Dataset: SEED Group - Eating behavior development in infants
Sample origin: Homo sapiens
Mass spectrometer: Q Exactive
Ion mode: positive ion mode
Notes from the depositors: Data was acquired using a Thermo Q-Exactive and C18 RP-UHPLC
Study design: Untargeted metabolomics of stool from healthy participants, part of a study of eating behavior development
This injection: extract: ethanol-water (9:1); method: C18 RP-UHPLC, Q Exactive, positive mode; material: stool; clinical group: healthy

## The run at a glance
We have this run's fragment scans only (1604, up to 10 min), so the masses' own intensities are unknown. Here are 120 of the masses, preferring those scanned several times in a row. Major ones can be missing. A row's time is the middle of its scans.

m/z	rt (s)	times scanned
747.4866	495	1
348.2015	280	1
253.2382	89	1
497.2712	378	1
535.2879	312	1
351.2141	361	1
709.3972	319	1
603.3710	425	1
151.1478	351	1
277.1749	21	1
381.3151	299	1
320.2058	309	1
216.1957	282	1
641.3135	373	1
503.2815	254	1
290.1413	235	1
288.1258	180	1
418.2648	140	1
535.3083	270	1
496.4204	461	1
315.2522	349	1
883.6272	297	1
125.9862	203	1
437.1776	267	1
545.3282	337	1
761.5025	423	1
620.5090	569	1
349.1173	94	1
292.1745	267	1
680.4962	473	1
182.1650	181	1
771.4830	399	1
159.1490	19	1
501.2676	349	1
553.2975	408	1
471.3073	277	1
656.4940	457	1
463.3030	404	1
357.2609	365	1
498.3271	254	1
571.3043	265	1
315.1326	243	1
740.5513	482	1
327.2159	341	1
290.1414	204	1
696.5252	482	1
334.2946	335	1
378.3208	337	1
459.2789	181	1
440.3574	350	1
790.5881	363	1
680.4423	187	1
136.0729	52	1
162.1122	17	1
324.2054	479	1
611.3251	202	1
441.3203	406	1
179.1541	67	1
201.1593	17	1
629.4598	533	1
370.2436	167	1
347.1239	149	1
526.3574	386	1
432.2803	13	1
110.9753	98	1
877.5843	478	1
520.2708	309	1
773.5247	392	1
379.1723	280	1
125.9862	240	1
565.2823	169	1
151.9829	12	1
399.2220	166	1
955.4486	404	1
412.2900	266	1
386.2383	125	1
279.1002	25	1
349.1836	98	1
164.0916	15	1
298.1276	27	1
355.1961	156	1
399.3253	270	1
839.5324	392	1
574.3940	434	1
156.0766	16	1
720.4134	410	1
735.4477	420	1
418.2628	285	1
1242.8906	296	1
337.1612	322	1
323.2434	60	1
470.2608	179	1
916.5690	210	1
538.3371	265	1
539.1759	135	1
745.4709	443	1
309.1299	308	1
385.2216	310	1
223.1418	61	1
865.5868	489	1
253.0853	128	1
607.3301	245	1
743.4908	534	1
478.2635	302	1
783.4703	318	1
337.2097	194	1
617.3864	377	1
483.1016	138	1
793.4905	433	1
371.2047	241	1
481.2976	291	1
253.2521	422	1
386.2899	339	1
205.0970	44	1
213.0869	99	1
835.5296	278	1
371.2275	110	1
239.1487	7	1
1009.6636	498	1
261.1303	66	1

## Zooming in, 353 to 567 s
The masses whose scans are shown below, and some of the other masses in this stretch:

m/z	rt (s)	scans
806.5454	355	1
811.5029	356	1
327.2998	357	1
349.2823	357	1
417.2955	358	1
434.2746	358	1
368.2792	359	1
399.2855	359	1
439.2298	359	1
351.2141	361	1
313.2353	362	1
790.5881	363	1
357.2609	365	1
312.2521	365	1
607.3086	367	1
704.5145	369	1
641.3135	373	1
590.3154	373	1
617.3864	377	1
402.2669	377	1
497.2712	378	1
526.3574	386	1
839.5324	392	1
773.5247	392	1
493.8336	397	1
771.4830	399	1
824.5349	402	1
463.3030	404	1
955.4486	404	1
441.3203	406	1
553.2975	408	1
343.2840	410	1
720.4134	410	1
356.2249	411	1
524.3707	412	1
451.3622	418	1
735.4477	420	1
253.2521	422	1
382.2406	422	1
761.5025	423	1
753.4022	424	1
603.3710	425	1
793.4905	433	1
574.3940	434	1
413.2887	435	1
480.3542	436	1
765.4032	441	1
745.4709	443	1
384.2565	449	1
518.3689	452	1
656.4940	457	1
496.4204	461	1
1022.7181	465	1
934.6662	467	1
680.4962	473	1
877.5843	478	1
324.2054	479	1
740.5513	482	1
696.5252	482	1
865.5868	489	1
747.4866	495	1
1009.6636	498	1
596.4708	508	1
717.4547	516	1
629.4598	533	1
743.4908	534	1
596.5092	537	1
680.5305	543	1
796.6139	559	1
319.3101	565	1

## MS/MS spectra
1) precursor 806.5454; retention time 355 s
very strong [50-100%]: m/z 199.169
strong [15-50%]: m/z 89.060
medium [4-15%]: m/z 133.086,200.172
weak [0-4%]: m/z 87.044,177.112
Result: Likely CCCCCCCCCC(=O)OCCOCCOCCOCCOCCOCCOCCOCCOCCOCCOCCOCCOCCOCCO (C38H76O16, [M+NH4]+). Likely class: Fatty Acyls.
Assigned peaks:
m/z 199.169 C12H23O2+ (*CCOC(=O)CCCCCCCCC)
m/z 89.060 C4H9O2+ (*CCOCCO)
Chance of each structure for C38H76O16 [M+NH4]+:
CCCCCCCCCC(=O)OCCOCCOCCOCCOCCOCCOCCOCCOCCOCCOCCOCCOCCOCCO (0.73)
something else (0.27)

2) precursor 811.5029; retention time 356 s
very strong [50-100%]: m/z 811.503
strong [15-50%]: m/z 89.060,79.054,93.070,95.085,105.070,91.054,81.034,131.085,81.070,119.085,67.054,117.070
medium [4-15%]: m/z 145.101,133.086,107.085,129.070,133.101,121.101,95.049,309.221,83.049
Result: Appears at about the same time as scan 1, and together they fit one molecule, C38H76O16, as [M+NH4]+ there and [M+Na]+ here. Tentatively CCCCCCCCCC(=O)OCCOCCOCCOCCOCCOCCOCCOCCOCCOCCOCCOCCOCCOCCO (C38H76O16, [M+Na]+). Likely class: Fatty Acyls. Another ion of the same compound would help confirm this.
Assigned peaks:
m/z 811.503 precursor
m/z 309.221 C22H29O+
m/z 145.101 C11H13+
m/z 131.085 C10H11+
m/z 129.070 C10H9+
m/z 121.101 C9H13+
m/z 119.085 C9H11+
m/z 117.070 C9H9+
m/z 107.085 C8H11+
m/z 105.070 C8H9+
m/z 95.085 C7H11+
m/z 95.049 C6H7O+
m/z 93.070 C7H9+
m/z 91.054 C7H7+
m/z 89.060 C4H9O2+
m/z 83.049 C5H7O+
m/z 81.070 C6H9+
m/z 81.034 C5H5O+
m/z 79.054 C6H7+
m/z 67.054 C5H7+

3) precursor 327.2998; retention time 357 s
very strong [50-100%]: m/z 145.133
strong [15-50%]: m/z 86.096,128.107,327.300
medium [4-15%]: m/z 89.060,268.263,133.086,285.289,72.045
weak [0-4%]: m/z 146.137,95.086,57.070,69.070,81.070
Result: C19H39N2O2+; most likely C19H38N2O2 as [M+H]+. No structure assigned. Likely class: Carboximidic acids and derivatives.
Assigned peaks:
m/z 327.300 precursor
m/z 285.289 C17H37N2O+ (C2H2O lost)
m/z 268.263 C17H34NO+ (C2H5NO lost)
m/z 145.133 C7H17N2O+
m/z 128.107 C7H14NO+
m/z 86.096 C5H12N+
m/z 72.045 C3H6NO+
Chance of each structure for C19H38N2O2 [M+H]+:
CCCCCCCCCCCC(=O)NCCCCCNC(C)=O (in silico) (0.20)
something else (0.80)

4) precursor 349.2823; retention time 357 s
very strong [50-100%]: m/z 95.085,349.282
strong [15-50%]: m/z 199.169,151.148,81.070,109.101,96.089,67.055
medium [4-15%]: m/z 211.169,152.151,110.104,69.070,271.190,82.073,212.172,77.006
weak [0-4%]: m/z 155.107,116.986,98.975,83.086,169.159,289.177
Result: Comes out with scan 3, and together they fit one molecule, C19H38N2O2, as [M+H]+ there and [M+Na]+ here. The ion is then C19H38N2NaO2+.
Assigned peaks:
m/z 349.282 precursor
m/z 211.169 C13H23O2+
m/z 199.169 C12H23O2+
m/z 151.148 C11H19+
m/z 109.101 C8H13+
m/z 95.085 C7H11+
m/z 81.070 C6H9+
m/z 69.070 C5H9+
m/z 67.055 C5H7+

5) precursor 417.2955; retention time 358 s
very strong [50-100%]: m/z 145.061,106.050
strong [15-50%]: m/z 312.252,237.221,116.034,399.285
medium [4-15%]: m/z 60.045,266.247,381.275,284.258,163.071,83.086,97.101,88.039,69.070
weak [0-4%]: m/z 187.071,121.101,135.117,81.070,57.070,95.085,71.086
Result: C21H41N2O6+; most likely C21H40N2O6 as [M+H]+. No structure assigned. Likely class: Carboxylic acids and derivatives.
Assigned peaks:
m/z 399.285 C21H39N2O5+ (H2O lost)
m/z 381.275 C21H37N2O4+ (2 H2O lost)
m/z 312.252 C18H34NO3+
m/z 284.258 C17H34NO2+
m/z 266.247 C17H32NO+
m/z 237.221 C16H29O+
m/z 163.071 C5H11N2O4+
m/z 145.061 C5H9N2O3+
m/z 116.034 C4H6NO3+
m/z 106.050 C3H8NO3+
m/z 97.101 C7H13+
m/z 88.039 C3H6NO2+
m/z 83.086 C6H11+
m/z 69.070 C5H9+
m/z 60.045 C2H6NO+
Chance of each structure for C21H40N2O6 [M+H]+:
CCCCCCCCCCCCCC(O)CC(=O)NCC(=O)NC(CO)C(=O)O (in silico) (0.15)
CC(C)CCCCCCCCCCC(O)CC(=O)NCC(=O)NC(CO)C(=O)O (in silico) (0.06)
something else (0.79)

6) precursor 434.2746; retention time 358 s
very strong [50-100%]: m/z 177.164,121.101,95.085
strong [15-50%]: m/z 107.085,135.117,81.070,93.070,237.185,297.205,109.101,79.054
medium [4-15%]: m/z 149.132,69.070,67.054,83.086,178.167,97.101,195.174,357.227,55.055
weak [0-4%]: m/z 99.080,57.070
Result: C21H40NO8+; most likely C21H36O8 as [M+NH4]+. No structure assigned. Likely class: Carboxylic acids and derivatives.
Assigned peaks:
m/z 357.227 C19H33O6+ (C2H7NO2 lost)
m/z 297.205 C17H29O4+
m/z 237.185 C15H25O2+
m/z 195.174 C13H23O+
m/z 177.164 C13H21+
m/z 149.132 C11H17+
m/z 135.117 C10H15+
m/z 121.101 C9H13+
m/z 109.101 C8H13+
m/z 107.085 C8H11+
m/z 97.101 C7H13+
m/z 95.085 C7H11+
m/z 93.070 C7H9+
m/z 83.086 C6H11+
m/z 81.070 C6H9+
m/z 79.054 C6H7+
m/z 69.070 C5H9+
m/z 67.054 C5H7+
m/z 55.055 C4H7+

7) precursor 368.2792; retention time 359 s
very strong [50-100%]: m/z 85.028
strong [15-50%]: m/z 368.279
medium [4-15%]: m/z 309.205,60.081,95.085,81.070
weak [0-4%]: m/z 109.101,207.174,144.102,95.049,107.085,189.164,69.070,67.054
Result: CAR 14:2, C21H37NO4, [M+H]+; acylcarnitine by its class-specific fragments. The chain is known only by its carbons and double bonds.
Assigned peaks:
m/z 368.279 precursor
m/z 309.205 C18H29O4+ (C3H9N lost)
m/z 95.085 C7H11+
m/z 85.028 C4H5O2+
m/z 81.070 C6H9+
m/z 60.081 C3H10N+

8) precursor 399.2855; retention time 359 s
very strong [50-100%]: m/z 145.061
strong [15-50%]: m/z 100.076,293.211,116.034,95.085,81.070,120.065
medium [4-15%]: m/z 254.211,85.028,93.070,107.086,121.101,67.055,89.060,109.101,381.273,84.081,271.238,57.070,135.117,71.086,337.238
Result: Comes out with scan 5, and together they fit one molecule, C21H40N2O6, as [M+H]+ there and [M+H-H2O]+ here. So this ion is probably C21H39N2O5+.
Assigned peaks:
m/z 337.238 C20H33O4+ (CH6N2O lost)
m/z 293.211 C18H29O3+
m/z 271.238 C15H31N2O2+
m/z 254.211 C15H28NO2+
m/z 145.061 C5H9N2O3+
m/z 135.117 C10H15+
m/z 121.101 C9H13+
m/z 120.065 C4H10NO3+
m/z 116.034 C4H6NO3+
m/z 109.101 C8H13+
m/z 107.086 C8H11+
m/z 100.076 C5H10NO+
m/z 95.085 C7H11+
m/z 93.070 C7H9+
m/z 85.028 C4H5O2+
m/z 84.081 C5H10N+
m/z 81.070 C6H9+
m/z 71.086 C5H11+
m/z 67.055 C5H7+
m/z 57.070 C4H9+

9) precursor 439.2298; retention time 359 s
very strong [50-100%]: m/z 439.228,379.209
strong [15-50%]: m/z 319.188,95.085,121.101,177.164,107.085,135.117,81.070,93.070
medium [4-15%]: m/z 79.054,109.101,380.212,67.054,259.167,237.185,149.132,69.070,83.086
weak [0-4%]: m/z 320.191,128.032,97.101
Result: Elutes with scan 6, and the two masses fit one molecule, C21H36O8, as [M+NH4]+ there and [M+Na]+ here. The ion is then C21H36NaO8+.
Assigned peaks:
m/z 439.228 precursor
m/z 379.209 C19H32NaO6+ (C2H4O2 lost)
m/z 319.188 C17H28NaO4+
m/z 259.167 C15H24NaO2+
m/z 237.185 C15H25O2+
m/z 177.164 C13H21+
m/z 149.132 C11H17+
m/z 135.117 C10H15+
m/z 121.101 C9H13+
m/z 109.101 C8H13+
m/z 107.085 C8H11+
m/z 97.101 C7H13+
m/z 95.085 C7H11+
m/z 93.070 C7H9+
m/z 83.086 C6H11+
m/z 81.070 C6H9+
m/z 79.054 C6H7+
m/z 69.070 C5H9+
m/z 67.054 C5H7+

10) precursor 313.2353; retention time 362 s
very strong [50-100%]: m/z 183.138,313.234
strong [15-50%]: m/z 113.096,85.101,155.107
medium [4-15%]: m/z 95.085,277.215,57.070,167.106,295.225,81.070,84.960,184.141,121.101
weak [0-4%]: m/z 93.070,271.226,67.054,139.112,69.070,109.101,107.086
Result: Level 3: related to the [M+H]+ ion of 8-hydroxy-2-[(1S)-1-hydroxyheptyl]-2,3,4,6,7,8-hexahydrochromen-5-one, CCCCCCC(O)C1CCC2=C(O1)C(O)CCC2=O, with +C2H6 (+30.0470 Da). So [M+H]+ of C18H32O4. The scaffold is a hypothesis.
Assigned peaks:
m/z 313.234 precursor
m/z 295.225 C18H31O3+ (H2O lost)
m/z 277.215 C18H29O2+ (2 H2O lost)
m/z 183.138 C11H19O2+
m/z 167.106 C10H15O2+
m/z 155.107 C9H15O2+
m/z 139.112 C9H15O+
m/z 113.096 C7H13O+
m/z 109.101 C8H13+
m/z 107.086 C8H11+
m/z 95.085 C7H11+
m/z 93.070 C7H9+
m/z 85.101 C6H13+
m/z 81.070 C6H9+
m/z 69.070 C5H9+
m/z 67.054 C5H7+
m/z 57.070 C4H9+

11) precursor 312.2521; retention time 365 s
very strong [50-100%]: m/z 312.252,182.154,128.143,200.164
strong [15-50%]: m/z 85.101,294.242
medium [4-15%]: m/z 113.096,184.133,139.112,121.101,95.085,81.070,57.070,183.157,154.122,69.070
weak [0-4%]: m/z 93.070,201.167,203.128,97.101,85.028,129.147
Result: Composition C18H34NO3+; not identified further.
Assigned peaks:
m/z 312.252 precursor
m/z 294.242 C18H32NO2+ (H2O lost)
m/z 200.164 C11H22NO2+
m/z 184.133 C10H18NO2+
m/z 182.154 C11H20NO+
m/z 154.122 C9H16NO+
m/z 139.112 C9H15O+
m/z 128.143 C8H18N+
m/z 121.101 C9H13+
m/z 113.096 C7H13O+
m/z 95.085 C7H11+
m/z 93.070 C7H9+
m/z 85.101 C6H13+
m/z 81.070 C6H9+
m/z 69.070 C5H9+
m/z 57.070 C4H9+

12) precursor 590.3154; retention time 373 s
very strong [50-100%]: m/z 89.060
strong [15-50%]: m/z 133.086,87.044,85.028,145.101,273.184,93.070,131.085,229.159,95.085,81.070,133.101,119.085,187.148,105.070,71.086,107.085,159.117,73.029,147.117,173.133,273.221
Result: C28H48NO12+; most likely C28H44O12 as [M+NH4]+. No structure assigned.
Assigned peaks:
m/z 273.221 C19H29O+
m/z 273.184 C18H25O2+
m/z 229.159 C16H21O+
m/z 187.148 C14H19+
m/z 173.133 C13H17+
m/z 159.117 C12H15+
m/z 147.117 C11H15+
m/z 145.101 C11H13+
m/z 131.085 C10H11+
m/z 119.085 C9H11+
m/z 107.085 C8H11+
m/z 105.070 C8H9+
m/z 95.085 C7H11+
m/z 93.070 C7H9+
m/z 89.060 C4H9O2+
m/z 87.044 C4H7O2+
m/z 85.028 C4H5O2+
m/z 81.070 C6H9+
m/z 73.029 C3H5O2+
m/z 71.086 C5H11+

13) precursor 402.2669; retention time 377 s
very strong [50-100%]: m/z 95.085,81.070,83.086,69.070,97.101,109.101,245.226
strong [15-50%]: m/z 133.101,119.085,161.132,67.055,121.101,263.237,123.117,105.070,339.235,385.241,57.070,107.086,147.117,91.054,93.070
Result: C21H40NO4S+; most likely C21H39NO4S as [M+H]+. No structure assigned.
Assigned peaks:
m/z 385.241 C21H37O4S+ (NH3 lost)
m/z 339.235 C20H35O2S+ (CH5NO2 lost)
m/z 263.237 C18H31O+
m/z 245.226 C18H29+
m/z 161.132 C12H17+
m/z 147.117 C11H15+
m/z 123.117 C9H15+
m/z 121.101 C9H13+
m/z 119.085 C9H11+
m/z 109.101 C8H13+
m/z 107.086 C8H11+
m/z 105.070 C8H9+
m/z 97.101 C7H13+
m/z 95.085 C7H11+
m/z 93.070 C7H9+
m/z 91.054 C7H7+
m/z 83.086 C6H11+
m/z 81.070 C6H9+
m/z 69.070 C5H9+
m/z 67.055 C5H7+
m/z 57.070 C4H9+
Chance of each structure for C21H39NO4S [M+H]+:
4-(2-amino-2-carboxyethyl)sulfanyloctadec-5-enoic acid, CCCCCCCCCCCCC=CC(CCC(=O)O)SCC(N)C(=O)O (0.34)
CCCCCCCCC=CCCCCCC(CC(=O)O)SCC(N)C(=O)O (in silico) (0.04)
something else (0.62)

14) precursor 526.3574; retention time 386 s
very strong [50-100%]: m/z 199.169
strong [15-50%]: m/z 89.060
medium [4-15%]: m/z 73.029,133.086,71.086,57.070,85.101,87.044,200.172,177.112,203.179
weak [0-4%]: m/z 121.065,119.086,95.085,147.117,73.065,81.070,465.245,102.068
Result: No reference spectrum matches. Candidate ion formulas, none certain: C25H52NO10+ 0.68. If right, neutral C25H48O10, [M+NH4]+. If C25H52NO10+: fragment formulas: 203.179 C15H23+, 199.169 C12H23O2+, 177.112 C8H17O4+, 89.060 C4H9O2+, 87.044 C4H7O2+, 85.101 C6H13+, 73.029 C3H5O2+, 71.086 C5H11+, 57.070 C4H9+.

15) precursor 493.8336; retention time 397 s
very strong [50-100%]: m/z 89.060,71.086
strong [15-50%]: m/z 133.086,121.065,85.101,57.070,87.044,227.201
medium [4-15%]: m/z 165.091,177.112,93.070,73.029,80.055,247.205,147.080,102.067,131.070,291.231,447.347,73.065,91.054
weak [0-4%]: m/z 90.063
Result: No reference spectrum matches. Formula: undetermined. Low-mass fragments fit 131.070 C6H11O3+, 121.065 C8H9O+, 93.070 C7H9+, 89.060 C4H9O2+, 87.044 C4H7O2+, 85.101 C6H13+, 73.065 C4H9O+, 73.029 C3H5O2+, 71.086 C5H11+, 57.070 C4H9+.

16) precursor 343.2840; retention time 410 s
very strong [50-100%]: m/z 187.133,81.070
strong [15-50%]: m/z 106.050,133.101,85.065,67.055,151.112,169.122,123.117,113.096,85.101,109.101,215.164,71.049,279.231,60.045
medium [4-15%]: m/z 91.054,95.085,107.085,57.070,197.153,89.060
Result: Ion formula probably C20H39O4+.
Assigned peaks:
m/z 279.231 C18H31O2+
m/z 215.164 C12H23O3+
m/z 197.153 C12H21O2+
m/z 187.133 C10H19O3+
m/z 169.122 C10H17O2+
m/z 151.112 C10H15O+
m/z 123.117 C9H15+
m/z 113.096 C7H13O+
m/z 109.101 C8H13+
m/z 107.085 C8H11+
m/z 95.085 C7H11+
m/z 91.054 C7H7+
m/z 85.101 C6H13+
m/z 85.065 C5H9O+
m/z 81.070 C6H9+
m/z 71.049 C4H7O+
m/z 67.055 C5H7+
m/z 57.070 C4H9+

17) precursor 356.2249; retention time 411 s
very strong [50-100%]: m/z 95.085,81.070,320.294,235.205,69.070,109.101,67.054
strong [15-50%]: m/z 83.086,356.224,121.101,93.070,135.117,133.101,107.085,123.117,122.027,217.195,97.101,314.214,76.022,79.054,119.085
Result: Composition C19H34NO3S+; not identified further.
Assigned peaks:
m/z 356.224 precursor
m/z 314.214 C17H32NO2S+ (C2H2O lost)
m/z 235.205 C16H27O+
m/z 217.195 C16H25+
m/z 135.117 C10H15+
m/z 123.117 C9H15+
m/z 122.027 C3H8NO2S+
m/z 121.101 C9H13+
m/z 119.085 C9H11+
m/z 109.101 C8H13+
m/z 107.085 C8H11+
m/z 97.101 C7H13+
m/z 95.085 C7H11+
m/z 93.070 C7H9+
m/z 83.086 C6H11+
m/z 81.070 C6H9+
m/z 79.054 C6H7+
m/z 76.022 C2H6NS+
m/z 69.070 C5H9+
m/z 67.054 C5H7+

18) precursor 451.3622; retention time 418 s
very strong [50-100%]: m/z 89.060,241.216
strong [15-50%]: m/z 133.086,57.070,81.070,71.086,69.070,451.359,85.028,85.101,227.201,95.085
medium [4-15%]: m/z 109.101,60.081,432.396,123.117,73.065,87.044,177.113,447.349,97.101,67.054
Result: C24H51O7+; most likely C24H50O7 as [M+H]+. No structure assigned. Likely class: Organooxygen compounds.
Assigned peaks:
m/z 451.359 precursor
m/z 241.216 C15H29O2+
m/z 227.201 C14H27O2+
m/z 123.117 C9H15+
m/z 109.101 C8H13+
m/z 97.101 C7H13+
m/z 95.085 C7H11+
m/z 87.044 C4H7O2+
m/z 85.101 C6H13+
m/z 85.028 C4H5O2+
m/z 81.070 C6H9+
m/z 73.065 C4H9O+
m/z 71.086 C5H11+
m/z 69.070 C5H9+
m/z 67.054 C5H7+
m/z 57.070 C4H9+
Chance of each structure for C24H50O7 [M+H]+:
Hexaethylene glycol monododecyl ether, CCCCCCCCCCCCOCCOCCOCCOCCOCCOCCO (0.26)
something else (0.74)

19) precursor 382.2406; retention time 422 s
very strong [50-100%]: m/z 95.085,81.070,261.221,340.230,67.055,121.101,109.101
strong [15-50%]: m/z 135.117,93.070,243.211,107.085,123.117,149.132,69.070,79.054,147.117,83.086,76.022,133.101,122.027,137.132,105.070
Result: Level 4: C21H35NO3S | [M+H]+.
Assigned peaks:
m/z 340.230 C19H34NO2S+ (C2H2O lost)
m/z 261.221 C18H29O+
m/z 243.211 C18H27+
m/z 149.132 C11H17+
m/z 147.117 C11H15+
m/z 137.132 C10H17+
m/z 135.117 C10H15+
m/z 123.117 C9H15+
m/z 122.027 C3H8NO2S+
m/z 121.101 C9H13+
m/z 109.101 C8H13+
m/z 107.085 C8H11+
m/z 105.070 C8H9+
m/z 95.085 C7H11+
m/z 93.070 C7H9+
m/z 83.086 C6H11+
m/z 81.070 C6H9+
m/z 79.054 C6H7+
m/z 76.022 C2H6NS+
m/z 69.070 C5H9+
m/z 67.055 C5H7+

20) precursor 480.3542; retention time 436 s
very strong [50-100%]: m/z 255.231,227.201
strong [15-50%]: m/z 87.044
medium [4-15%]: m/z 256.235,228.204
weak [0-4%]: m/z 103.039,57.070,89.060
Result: C24H50NO8+; most likely C24H46O8 as [M+NH4]+. No structure assigned. Likely class: Fatty Acyls.
Assigned peaks:
m/z 255.231 C16H31O2+
m/z 227.201 C14H27O2+
m/z 87.044 C4H7O2+
Chance of each structure for C24H46O8 [M+NH4]+:
CCCCCCCCCCCC(=O)OCCOCCOCCOCCOCCOC(C)=O (0.44)
CCCCCCCCCCCC(=O)OCCOCCOCCOCCOCCC(=O)OC (0.15)
CCCCCCCCCCCCCC(=O)OCCOCCOCCOCCOCC(=O)O (in silico) (0.03)
something else (0.38)

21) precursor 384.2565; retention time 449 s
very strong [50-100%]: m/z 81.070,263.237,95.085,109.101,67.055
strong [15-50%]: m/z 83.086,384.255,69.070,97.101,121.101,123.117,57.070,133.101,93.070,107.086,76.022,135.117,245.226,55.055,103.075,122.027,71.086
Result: C21H38NO3S+; most likely C21H37NO3S as [M+H]+. No structure assigned.
Assigned peaks:
m/z 384.255 precursor
m/z 263.237 C18H31O+
m/z 245.226 C18H29+
m/z 135.117 C10H15+
m/z 123.117 C9H15+
m/z 122.027 C3H8NO2S+
m/z 121.101 C9H13+
m/z 109.101 C8H13+
m/z 107.086 C8H11+
m/z 103.075 C5H11O2+
m/z 97.101 C7H13+
m/z 95.085 C7H11+
m/z 93.070 C7H9+
m/z 83.086 C6H11+
m/z 81.070 C6H9+
m/z 76.022 C2H6NS+
m/z 71.086 C5H11+
m/z 69.070 C5H9+
m/z 67.055 C5H7+
m/z 57.070 C4H9+
m/z 55.055 C4H7+

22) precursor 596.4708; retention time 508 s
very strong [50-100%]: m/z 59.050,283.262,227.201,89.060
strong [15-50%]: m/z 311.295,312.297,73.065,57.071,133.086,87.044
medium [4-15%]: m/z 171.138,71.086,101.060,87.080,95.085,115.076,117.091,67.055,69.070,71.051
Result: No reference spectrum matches. Formula: undetermined. Low-mass fragments fit 171.138 C10H19O2+, 117.091 C6H13O2+, 115.076 C6H11O2+, 101.060 C5H9O2+, 95.085 C7H11+, 89.060 C4H9O2+, 87.080 C5H11O+, 87.044 C4H7O2+, 73.065 C4H9O+, 71.086 C5H11+, 69.070 C5H9+, 59.050 C3H7O+, 57.071 C4H9+.

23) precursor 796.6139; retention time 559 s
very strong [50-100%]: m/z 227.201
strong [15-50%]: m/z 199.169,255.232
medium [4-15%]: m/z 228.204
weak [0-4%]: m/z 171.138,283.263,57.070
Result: C42H86NO12+; most likely C42H82O12 as [M+NH4]+. No structure assigned.
Assigned peaks:
m/z 255.232 C16H31O2+
m/z 227.201 C14H27O2+
m/z 199.169 C12H23O2+
Chance of each structure for C42H82O12 [M+NH4]+:
CCCCCCCCCCCC(=O)OCCOCCOCCOCCOCCOCCOCCOCCOCCOC(=O)CCCCCCCCCCC (0.44)
CCCCCCCCCCCCCC(=O)OCCOCCOCCOCCOCCOCCOCCOCCOCCOC(=O)CCCCCCCCC (in silico) (0.06)
something else (0.50)

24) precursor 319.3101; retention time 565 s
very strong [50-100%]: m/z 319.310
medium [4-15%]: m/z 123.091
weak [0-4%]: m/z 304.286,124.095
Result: Composition C21H39N2+; not identified further.
Assigned peaks:
m/z 319.310 precursor
m/z 304.286 C20H36N2+•
m/z 123.091 C7H11N2+

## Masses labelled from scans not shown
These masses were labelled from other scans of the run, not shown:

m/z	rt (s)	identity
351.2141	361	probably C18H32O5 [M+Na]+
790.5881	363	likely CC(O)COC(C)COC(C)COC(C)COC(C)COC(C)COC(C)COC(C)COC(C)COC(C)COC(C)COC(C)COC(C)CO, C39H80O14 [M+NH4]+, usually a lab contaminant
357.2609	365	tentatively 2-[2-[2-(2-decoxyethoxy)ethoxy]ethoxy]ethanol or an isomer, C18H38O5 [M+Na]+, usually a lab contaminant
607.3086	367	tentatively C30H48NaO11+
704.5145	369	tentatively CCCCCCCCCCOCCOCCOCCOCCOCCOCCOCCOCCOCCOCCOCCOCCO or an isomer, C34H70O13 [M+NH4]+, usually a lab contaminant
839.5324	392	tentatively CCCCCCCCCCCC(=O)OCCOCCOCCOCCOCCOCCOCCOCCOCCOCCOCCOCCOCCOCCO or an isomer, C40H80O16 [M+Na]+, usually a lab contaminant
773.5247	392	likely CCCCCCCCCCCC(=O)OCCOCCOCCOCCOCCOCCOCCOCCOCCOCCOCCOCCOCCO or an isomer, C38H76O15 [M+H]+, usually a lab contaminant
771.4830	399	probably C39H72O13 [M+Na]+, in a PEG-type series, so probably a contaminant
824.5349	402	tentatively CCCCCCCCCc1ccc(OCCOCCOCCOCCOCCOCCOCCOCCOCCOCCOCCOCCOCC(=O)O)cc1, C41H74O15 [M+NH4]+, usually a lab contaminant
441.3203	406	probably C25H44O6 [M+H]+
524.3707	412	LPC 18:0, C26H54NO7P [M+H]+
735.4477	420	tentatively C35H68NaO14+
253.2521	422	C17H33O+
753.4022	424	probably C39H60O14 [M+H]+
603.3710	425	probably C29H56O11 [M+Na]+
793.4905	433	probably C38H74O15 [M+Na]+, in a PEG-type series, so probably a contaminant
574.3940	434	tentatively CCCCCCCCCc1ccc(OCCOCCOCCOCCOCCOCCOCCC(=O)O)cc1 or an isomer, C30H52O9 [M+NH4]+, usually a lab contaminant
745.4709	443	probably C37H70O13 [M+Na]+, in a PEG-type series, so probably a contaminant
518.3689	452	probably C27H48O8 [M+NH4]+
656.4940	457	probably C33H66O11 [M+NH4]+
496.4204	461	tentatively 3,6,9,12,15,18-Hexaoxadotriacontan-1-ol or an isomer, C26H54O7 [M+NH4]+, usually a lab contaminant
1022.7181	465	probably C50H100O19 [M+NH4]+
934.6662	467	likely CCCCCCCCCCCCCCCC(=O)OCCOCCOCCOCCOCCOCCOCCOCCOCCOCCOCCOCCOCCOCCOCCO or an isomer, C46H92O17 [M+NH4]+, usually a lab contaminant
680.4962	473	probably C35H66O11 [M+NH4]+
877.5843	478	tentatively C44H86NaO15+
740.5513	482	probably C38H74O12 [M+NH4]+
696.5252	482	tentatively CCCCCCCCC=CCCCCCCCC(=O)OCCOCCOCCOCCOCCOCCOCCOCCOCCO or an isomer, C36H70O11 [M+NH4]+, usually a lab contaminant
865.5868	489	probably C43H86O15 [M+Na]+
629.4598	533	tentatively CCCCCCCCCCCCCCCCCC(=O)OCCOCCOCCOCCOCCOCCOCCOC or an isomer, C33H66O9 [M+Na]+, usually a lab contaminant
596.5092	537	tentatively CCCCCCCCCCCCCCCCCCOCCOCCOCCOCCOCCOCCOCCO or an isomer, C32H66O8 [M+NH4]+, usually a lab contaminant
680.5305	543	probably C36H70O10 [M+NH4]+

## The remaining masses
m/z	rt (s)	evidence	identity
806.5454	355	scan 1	likely CCCCCCCCCC(=O)OCCOCCOCCOCCOCCOCCOCCOCCOCCOCCOCCOCCOCCOCCO, C38H76O16 [M+NH4]+, usually a lab contaminant
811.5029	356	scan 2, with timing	probably [M+Na]+ of the molecule that gives 806.5454 (C38H76O16), usually a lab contaminant
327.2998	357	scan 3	probably C19H38N2O2 [M+H]+
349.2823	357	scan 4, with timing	probably [M+Na]+ of the molecule that gives 327.2998 (C19H38N2O2)
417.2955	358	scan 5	probably C21H40N2O6 [M+H]+
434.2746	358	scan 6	probably C21H36O8 [M+NH4]+
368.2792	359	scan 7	CAR 14:2, C21H37NO4 [M+H]+
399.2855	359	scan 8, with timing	probably [M+H-H2O]+ of the molecule that gives 417.2955 (C21H40N2O6)
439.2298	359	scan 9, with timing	probably [M+Na]+ of the molecule that gives 434.2746 (C21H36O8)
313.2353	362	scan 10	probably C18H32O4 [M+H]+
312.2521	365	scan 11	C18H34NO3+
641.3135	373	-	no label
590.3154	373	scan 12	probably C28H44O12 [M+NH4]+
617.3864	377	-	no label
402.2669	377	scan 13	probably C21H39NO4S [M+H]+
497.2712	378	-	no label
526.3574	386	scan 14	no label
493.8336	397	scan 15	no label
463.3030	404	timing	probably [M+Na]+ of the molecule that gives 441.3203 (C25H44O6)
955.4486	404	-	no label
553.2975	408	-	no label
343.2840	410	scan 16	tentatively C20H39O4+
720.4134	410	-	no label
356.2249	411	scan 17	C19H34NO3S+
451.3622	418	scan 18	probably C24H50O7 [M+H]+
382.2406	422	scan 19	probably C21H35NO3S [M+H]+
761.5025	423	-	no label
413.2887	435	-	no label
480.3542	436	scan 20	probably C24H46O8 [M+NH4]+
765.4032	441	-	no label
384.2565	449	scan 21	probably C21H37NO3S [M+H]+
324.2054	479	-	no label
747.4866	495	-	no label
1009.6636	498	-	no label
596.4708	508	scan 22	no label
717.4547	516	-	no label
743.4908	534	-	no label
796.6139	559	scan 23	probably C42H82O12 [M+NH4]+
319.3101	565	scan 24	C21H39N2+

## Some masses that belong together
- At 355 s, 2 masses probably come from one molecule, likely CCCCCCCCCC(=O)OCCOCCOCCOCCOCCOCCOCCOCCOCCOCCOCCOCCOCCOCCO (C38H76O16), usually a lab contaminant: 806.5454 [M+NH4]+ and 811.5029 [M+Na]+.
- At 357 s, 2 masses probably come from one molecule, C19H38N2O2: 327.2998 [M+H]+ and 349.2823 [M+Na]+.
- At 358 s, 2 masses probably come from one molecule, C21H40N2O6: 417.2955 [M+H]+ and 399.2855 [M+H-H2O]+.
- At 358 s, 2 masses probably come from one molecule, C21H36O8: 434.2746 [M+NH4]+ and 439.2298 [M+Na]+.
- At 406 s, 2 masses probably come from one molecule, C25H44O6: 441.3203 [M+H]+ and 463.3030 [M+Na]+.